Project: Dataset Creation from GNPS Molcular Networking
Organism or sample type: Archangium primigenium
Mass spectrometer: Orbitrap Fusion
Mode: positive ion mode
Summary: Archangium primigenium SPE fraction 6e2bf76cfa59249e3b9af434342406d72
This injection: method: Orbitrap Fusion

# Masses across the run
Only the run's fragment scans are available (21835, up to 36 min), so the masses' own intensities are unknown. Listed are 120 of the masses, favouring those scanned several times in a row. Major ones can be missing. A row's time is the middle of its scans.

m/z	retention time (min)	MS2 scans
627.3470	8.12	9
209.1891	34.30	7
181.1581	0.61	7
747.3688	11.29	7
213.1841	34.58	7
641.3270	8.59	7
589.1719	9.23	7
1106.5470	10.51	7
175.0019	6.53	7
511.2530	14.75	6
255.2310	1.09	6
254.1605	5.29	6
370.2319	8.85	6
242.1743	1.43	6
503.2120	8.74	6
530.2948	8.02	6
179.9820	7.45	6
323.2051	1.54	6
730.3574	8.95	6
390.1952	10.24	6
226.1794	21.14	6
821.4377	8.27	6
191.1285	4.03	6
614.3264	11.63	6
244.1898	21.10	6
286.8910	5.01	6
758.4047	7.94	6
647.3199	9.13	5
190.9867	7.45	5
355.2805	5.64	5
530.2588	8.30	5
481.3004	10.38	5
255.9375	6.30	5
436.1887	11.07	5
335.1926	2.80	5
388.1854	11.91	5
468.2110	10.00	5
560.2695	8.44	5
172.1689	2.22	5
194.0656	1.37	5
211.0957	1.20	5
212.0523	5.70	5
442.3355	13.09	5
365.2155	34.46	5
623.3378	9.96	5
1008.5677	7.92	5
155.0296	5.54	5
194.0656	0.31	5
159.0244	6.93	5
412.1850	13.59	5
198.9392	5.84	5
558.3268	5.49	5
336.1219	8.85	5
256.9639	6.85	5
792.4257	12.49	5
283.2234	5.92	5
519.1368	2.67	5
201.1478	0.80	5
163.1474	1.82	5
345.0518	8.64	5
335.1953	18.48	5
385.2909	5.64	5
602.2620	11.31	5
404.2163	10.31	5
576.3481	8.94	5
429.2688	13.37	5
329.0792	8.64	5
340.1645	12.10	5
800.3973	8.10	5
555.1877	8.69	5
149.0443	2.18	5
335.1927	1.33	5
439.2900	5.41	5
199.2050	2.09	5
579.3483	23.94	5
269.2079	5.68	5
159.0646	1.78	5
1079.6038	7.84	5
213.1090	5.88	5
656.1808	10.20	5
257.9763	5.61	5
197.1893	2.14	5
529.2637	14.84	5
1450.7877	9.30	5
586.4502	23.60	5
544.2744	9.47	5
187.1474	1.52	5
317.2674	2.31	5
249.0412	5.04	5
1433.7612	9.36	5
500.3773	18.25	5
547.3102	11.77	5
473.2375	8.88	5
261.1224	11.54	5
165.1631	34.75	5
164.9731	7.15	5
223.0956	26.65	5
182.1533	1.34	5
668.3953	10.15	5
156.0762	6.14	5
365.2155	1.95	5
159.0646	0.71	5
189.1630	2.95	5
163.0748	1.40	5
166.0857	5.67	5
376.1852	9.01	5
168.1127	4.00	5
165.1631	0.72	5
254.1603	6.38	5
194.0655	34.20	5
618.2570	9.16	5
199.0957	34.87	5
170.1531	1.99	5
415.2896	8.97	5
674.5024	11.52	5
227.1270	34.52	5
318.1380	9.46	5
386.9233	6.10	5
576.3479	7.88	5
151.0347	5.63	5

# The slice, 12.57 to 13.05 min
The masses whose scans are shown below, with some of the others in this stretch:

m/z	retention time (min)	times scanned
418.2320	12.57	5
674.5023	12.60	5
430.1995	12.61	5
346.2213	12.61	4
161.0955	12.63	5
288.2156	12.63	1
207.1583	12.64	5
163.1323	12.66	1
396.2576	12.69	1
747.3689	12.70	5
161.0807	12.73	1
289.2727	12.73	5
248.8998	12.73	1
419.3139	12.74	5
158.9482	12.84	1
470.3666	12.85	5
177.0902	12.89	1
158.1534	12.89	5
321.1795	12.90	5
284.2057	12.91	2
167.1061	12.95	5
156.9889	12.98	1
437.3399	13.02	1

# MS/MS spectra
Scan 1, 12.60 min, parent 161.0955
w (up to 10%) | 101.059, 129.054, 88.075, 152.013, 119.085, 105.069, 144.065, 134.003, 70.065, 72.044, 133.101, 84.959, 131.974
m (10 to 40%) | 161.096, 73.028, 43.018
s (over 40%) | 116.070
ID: The ion is C11H13O+. Another ion of the same compound would help confirm this. Some main peaks are unassigned, so the spectrum may be mixed.

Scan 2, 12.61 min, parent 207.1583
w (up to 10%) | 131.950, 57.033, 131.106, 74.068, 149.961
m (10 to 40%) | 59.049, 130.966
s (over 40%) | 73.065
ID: Likely formula C10H22O4 ([M+H]+, ion C10H23O4+). Estimated probability 0.99. Likely class: Organooxygen compounds.
Ranked candidates for C10H22O4 [M+H]+:
- COCC(C)OCC(C)OCC(C)O (0.37)
- 2-[2-(2-methoxypropoxy)propoxy]propan-1-ol, COC(C)COC(C)COC(C)CO (0.07)
- 1-[2-(2-methoxypropoxy)propoxy]propan-2-ol, COC(C)COC(C)COCC(C)O (0.05)
- not listed (0.51)
Peaks:
- 73.065 C4H9O+ loss of C6H14O3
- 59.049 C3H7O+ loss of C7H16O3
- 57.033 C3H5O+

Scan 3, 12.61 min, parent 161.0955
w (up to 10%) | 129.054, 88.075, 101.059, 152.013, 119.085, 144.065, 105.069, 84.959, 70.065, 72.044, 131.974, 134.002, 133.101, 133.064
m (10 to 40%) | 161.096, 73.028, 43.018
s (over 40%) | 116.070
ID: Best ion formula, uncertain: C11H13O+. Another ion of the same compound would help confirm this. Some main peaks are unassigned, so the spectrum may be mixed.

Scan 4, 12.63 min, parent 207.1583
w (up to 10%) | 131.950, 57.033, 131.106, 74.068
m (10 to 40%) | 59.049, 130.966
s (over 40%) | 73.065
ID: Likely formula C10H22O4 ([M+H]+, ion C10H23O4+). Estimated probability 0.99. Likely class: Organooxygen compounds.
Ranked candidates for C10H22O4 [M+H]+:
- COCC(C)OCC(C)OCC(C)O (0.37)
- 2-[2-(2-methoxypropoxy)propoxy]propan-1-ol, COC(C)COC(C)COC(C)CO (0.07)
- 1-[2-(2-methoxypropoxy)propoxy]propan-2-ol, COC(C)COC(C)COCC(C)O (0.05)
- not listed (0.51)
Peaks:
- 73.065 C4H9O+ loss of C6H14O3
- 59.049 C3H7O+ loss of C7H16O3
- 57.033 C3H5O+

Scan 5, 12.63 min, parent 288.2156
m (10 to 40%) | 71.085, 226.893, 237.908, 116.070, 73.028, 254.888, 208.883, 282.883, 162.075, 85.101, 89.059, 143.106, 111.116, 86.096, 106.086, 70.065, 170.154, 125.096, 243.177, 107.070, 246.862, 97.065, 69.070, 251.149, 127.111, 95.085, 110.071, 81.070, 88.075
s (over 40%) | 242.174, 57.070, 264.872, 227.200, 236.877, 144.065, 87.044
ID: Best ion formula, uncertain: C15H30NO4+. Estimated probability 0.75.
Peaks:
- 242.174 C13H24NO3+ loss of C2H6O
- 227.200 C14H27O2+ loss of CH3NO2
- 170.154 C10H20NO+ loss of C5H10O3
- 162.075 C6H12NO4+ loss of C9H18
- 144.065 C6H10NO3+ loss of C9H20O
- 143.106 C8H15O2+ loss of C7H15NO2
- 127.111 C8H15O+ loss of C7H15NO3
- 125.096 C8H13O+ loss of C7H17NO3
- 116.070 C5H10NO2+ loss of C10H20O2
- 111.116 C8H15+ loss of C7H15NO4
- 107.070 C4H11O3+ loss of C11H19NO
- 106.086 C4H12NO2+ loss of C11H18O2
- 97.065 C6H9O+ loss of C9H21NO3
- 95.085 C7H11+ loss of C8H19NO4
- 88.075 C4H10NO+
- 87.044 C4H7O2+
- 86.096 C5H12N+
- 85.101 C6H13+
- 81.070 C6H9+
- 73.028 C3H5O2+
- 71.085 C5H11+
- 70.065 C4H8N+
- 69.070 C5H9+
- 57.070 C4H9+

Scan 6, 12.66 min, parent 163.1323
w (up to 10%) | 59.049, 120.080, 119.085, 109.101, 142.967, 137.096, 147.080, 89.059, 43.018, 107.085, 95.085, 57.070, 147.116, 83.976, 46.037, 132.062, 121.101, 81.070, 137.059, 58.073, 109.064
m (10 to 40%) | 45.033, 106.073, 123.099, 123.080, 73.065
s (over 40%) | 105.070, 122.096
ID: Best ion formula, uncertain: C8H19O3+. Some main peaks are unassigned, so the spectrum may be mixed.

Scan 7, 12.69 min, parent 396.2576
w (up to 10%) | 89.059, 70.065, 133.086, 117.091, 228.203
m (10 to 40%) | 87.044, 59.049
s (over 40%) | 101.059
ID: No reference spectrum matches. Ranked ion formulas (unconfirmed): C18H38NO8+ 0.79. Under C18H38NO8+: assigned product ions: 133.086 C6H13O3+, 101.059 C5H9O2+, 89.059 C4H9O2+, 87.044 C4H7O2+, 59.049 C3H7O+.

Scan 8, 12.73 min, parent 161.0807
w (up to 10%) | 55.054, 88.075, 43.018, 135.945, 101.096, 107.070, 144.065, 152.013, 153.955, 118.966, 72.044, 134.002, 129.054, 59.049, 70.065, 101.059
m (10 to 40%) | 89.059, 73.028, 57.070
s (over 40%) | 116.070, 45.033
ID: Likely formula C7H12O4 ([M+H]+, ion C7H13O4+). Some main peaks are unassigned, so the spectrum may be mixed.

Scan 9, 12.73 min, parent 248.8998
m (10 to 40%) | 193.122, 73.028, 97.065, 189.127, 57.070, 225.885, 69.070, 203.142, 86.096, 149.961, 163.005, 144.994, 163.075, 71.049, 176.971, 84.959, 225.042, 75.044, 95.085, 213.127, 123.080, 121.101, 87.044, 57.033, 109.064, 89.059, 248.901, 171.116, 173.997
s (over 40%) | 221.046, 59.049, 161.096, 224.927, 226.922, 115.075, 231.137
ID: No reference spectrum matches. No formula scored well.

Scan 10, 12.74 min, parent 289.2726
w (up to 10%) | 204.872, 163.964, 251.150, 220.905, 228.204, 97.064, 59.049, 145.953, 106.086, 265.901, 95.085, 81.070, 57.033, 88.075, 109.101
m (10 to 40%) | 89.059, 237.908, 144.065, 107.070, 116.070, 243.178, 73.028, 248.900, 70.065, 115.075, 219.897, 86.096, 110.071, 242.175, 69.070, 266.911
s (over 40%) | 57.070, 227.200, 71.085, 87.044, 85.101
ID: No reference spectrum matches. No formula scored well. Low-mass fragments fit 107.070 C4H11O3+, 89.059 C4H9O2+, 88.075 C4H10NO+, 87.044 C4H7O2+, 86.096 C5H12N+, 85.101 C6H13+, 81.070 C6H9+, 73.028 C3H5O2+, 71.085 C5H11+, 70.065 C4H8N+, 69.070 C5H9+, 59.049 C3H7O+, 57.070 C4H9+, 57.033 C3H5O+. Possible markers: 89.059 (polyethylene glycol unit).

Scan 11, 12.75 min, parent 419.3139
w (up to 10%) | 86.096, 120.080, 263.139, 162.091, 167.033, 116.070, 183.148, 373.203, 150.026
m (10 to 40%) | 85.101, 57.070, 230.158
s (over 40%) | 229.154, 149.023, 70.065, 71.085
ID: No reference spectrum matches. No formula scored well. Low-mass fragments fit 120.080 C8H10N+, 86.096 C5H12N+, 85.101 C6H13+, 71.085 C5H11+, 70.065 C4H8N+, 57.070 C4H9+. Possible markers: 70.065 (proline immonium).

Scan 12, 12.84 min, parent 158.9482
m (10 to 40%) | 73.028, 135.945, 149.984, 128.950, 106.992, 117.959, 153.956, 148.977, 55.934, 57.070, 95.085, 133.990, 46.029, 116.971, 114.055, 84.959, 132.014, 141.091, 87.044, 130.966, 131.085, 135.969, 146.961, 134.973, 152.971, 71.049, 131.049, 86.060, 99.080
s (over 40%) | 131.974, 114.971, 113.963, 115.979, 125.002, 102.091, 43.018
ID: Reads as iron adduct ion (FeC2H3N2O3+). Estimated probability 0.97.

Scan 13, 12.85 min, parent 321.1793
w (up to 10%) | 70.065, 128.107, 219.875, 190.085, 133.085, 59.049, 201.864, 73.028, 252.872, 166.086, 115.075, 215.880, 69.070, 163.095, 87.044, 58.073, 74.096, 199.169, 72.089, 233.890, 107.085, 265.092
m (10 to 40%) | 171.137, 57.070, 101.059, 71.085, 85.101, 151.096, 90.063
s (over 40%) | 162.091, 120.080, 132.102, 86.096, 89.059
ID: [M+H]+ of C17H24N2O4; a weak lead is CC(=O)NC(Cc1ccccc1)C(=O)NC(CC(C)C)C(=O)O or something close to it. Estimated probability 0.51. Likely class: Carboxylic acids and derivatives.
Peaks:
- 190.085 C11H12NO2+ loss of C6H13NO2
- 171.137 C10H19O2+ loss of C7H6N2O2
- 166.086 C9H12NO2+ loss of C8H13NO2
- 162.091 C10H12NO+ loss of C7H13NO3
- 151.096 C6H15O4+ loss of C11H10N2
- 132.102 C6H14NO2+ loss of C11H11NO2
- 128.107 C7H14NO+ loss of C10H11NO3
- 120.080 C8H10N+
- 115.075 C6H11O2+
- 101.059 C5H9O2+
- 87.044 C4H7O2+
- 86.096 C5H12N+
- 85.101 C6H13+
- 74.096 C4H12N+
- 73.028 C3H5O2+
- 71.085 C5H11+
- 70.065 C4H8N+
- 69.070 C5H9+
- 59.049 C3H7O+
- 57.070 C4H9+

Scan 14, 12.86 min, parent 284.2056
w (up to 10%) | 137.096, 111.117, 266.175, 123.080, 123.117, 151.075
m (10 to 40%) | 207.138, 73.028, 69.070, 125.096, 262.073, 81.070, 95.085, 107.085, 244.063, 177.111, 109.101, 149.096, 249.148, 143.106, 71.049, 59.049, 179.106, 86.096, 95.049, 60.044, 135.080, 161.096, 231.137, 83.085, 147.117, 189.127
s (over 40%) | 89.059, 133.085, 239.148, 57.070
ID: Best ion formula, uncertain: C12H30NO6+. This spectrum alone may not be enough to confirm it. Estimated probability 0.74.
Ranked candidates for C12H26O6 [M+NH4]+:
- 3,6,9,12,15-Pentaoxaheptadecan-1-ol, CCOCCOCCOCCOCCOCCO (0.34)
- not listed (0.66)
Peaks:
- 239.148 C10H23O6+ loss of C2H7N
- 151.075 C9H11O2+
- 149.096 C10H13O+
- 147.117 C11H15+
- 143.106 C8H15O2+
- 137.096 C9H13O+
- 135.080 C9H11O+
- 133.085 C6H13O3+
- 125.096 C8H13O+
- 123.117 C9H15+
- 123.080 C8H11O+
- 111.117 C8H15+
- 109.101 C8H13+
- 107.085 C8H11+
- 95.085 C7H11+
- 95.049 C6H7O+
- 89.059 C4H9O2+
- 83.085 C6H11+
- 81.070 C6H9+
- 73.028 C3H5O2+
- 71.049 C4H7O+
- 69.070 C5H9+
- 59.049 C3H7O+
- 57.070 C4H9+

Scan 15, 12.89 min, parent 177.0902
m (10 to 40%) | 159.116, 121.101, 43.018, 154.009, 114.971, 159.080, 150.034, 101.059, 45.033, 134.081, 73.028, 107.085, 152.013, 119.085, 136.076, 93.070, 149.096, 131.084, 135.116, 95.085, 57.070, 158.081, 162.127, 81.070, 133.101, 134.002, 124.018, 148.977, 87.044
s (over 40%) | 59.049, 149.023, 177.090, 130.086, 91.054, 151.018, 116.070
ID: Likely formula C11H12O2 ([M+H]+, ion C11H13O2+). Estimated probability 0.78.
Peaks:
- 177.090 C11H13O2+ precursor
- 159.080 C11H11O+ loss of H2O
- 149.096 C10H13O+ loss of CO
- 133.101 C10H13+ loss of CO2
- 131.084 C10H11+ loss of CH2O2
- 121.101 C9H13+ loss of C2O2
- 119.085 C9H11+ loss of C2H2O2
- 107.085 C8H11+ loss of C3H2O2
- 101.059 C5H9O2+ loss of C6H4
- 95.085 C7H11+ loss of C4H2O2
- 93.070 C7H9+ loss of C4H4O2
- 91.054 C7H7+ loss of C4H6O2
- 87.044 C4H7O2+ loss of C7H6
- 81.070 C6H9+ loss of C5H4O2
- 73.028 C3H5O2+ loss of C8H8
- 59.049 C3H7O+ loss of C8H6O
- 57.070 C4H9+ loss of C7H4O2
- 45.033 C2H5O+ loss of C9H8O
- 43.018 C2H3O+ loss of C9H10O

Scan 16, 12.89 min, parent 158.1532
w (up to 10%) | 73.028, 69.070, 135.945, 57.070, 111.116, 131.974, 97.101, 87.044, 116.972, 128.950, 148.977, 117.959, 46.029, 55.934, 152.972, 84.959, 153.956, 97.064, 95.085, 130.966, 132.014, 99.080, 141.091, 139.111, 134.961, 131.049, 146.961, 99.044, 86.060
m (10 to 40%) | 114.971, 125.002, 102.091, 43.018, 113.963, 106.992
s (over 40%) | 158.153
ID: Likely formula C9H19NO ([M+H]+, ion C9H20NO+).

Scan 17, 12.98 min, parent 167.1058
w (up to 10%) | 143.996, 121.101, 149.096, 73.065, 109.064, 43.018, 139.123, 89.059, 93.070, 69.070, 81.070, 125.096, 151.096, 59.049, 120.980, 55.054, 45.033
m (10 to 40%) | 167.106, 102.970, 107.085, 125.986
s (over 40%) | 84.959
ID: Likely formula C10H14O2 ([M+H]+, ion C10H15O2+). Some main peaks are unassigned, so the spectrum may be mixed.

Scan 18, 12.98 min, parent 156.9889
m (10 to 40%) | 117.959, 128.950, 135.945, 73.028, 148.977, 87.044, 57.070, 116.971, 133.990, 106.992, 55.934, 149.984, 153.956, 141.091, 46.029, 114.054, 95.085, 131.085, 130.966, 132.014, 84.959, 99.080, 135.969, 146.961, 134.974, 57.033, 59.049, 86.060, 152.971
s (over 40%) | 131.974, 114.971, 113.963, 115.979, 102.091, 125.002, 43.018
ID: Reads as inorganic or metal-containing ion. Estimated probability 0.80.

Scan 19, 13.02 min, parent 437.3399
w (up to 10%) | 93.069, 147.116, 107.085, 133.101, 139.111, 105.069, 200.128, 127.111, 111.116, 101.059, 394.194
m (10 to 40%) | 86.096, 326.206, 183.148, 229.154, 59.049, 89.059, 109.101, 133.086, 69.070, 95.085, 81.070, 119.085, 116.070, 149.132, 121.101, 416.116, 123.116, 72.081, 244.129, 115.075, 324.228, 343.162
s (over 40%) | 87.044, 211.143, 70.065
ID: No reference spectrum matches. No formula scored well. Low-mass fragments fit 149.132 C11H17+, 147.116 C11H15+, 139.111 C9H15O+, 133.101 C10H13+, 133.086 C6H13O3+, 127.111 C8H15O+, 123.116 C9H15+, 121.101 C9H13+, 119.085 C9H11+, 116.070 C5H10NO2+, 115.075 C6H11O2+, 111.116 C8H15+, 109.101 C8H13+, 107.085 C8H11+, 105.069 C8H9+, 101.059 C5H9O2+, 95.085 C7H11+, 93.069 C7H9+, 89.059 C4H9O2+, 87.044 C4H7O2+, 86.096 C5H12N+, 81.070 C6H9+, 72.081 C4H10N+, 70.065 C4H8N+, 69.070 C5H9+, 59.049 C3H7O+. Possible markers: 133.086 (polyethylene glycol unit), 89.059 (polyethylene glycol unit), 86.096 (leucine or isoleucine immonium).

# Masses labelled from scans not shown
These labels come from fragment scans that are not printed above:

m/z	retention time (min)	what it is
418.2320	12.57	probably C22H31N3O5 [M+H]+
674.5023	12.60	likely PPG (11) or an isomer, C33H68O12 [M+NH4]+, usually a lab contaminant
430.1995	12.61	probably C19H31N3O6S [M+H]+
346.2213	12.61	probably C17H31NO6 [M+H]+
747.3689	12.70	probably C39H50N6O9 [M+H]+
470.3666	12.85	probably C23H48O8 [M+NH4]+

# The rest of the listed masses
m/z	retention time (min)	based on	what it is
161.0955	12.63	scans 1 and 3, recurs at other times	probably C11H13O+ (the spectrum may be mixed) (perhaps background, or a peak's tail)
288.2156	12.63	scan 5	tentatively C15H30NO4+
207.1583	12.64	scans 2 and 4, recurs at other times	probably C10H22O4 [M+H]+ (perhaps background, or a peak's tail)
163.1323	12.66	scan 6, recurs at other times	tentatively C8H19O3+ (the spectrum may be mixed) (perhaps background, or a peak's tail)
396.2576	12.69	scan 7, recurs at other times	unknown (perhaps background, or a peak's tail)
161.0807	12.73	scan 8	probably C7H12O4 [M+H]+ (the spectrum may be mixed)
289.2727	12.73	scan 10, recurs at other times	unknown (perhaps background, or a peak's tail)
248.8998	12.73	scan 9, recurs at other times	unknown (perhaps background, or a peak's tail)
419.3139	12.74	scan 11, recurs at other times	unknown (perhaps background, or a peak's tail)
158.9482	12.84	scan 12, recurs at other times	probably an iron adduct ion (perhaps background, or a peak's tail)
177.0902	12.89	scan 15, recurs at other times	probably C11H12O2 [M+H]+ (perhaps background, or a peak's tail)
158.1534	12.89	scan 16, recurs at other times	probably C9H19NO [M+H]+ (perhaps background, or a peak's tail)
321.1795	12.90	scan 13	tentatively CC(=O)NC(Cc1ccccc1)C(=O)NC(CC(C)C)C(=O)O or an isomer, C17H24N2O4 [M+H]+
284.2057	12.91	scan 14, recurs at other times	tentatively C12H30NO6+ (perhaps background, or a peak's tail)
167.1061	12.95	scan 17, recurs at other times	probably C10H14O2 [M+H]+ (the spectrum may be mixed) (perhaps background, or a peak's tail)
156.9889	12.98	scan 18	probably an inorganic or metal-containing ion
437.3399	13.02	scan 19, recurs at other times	unknown (perhaps background, or a peak's tail)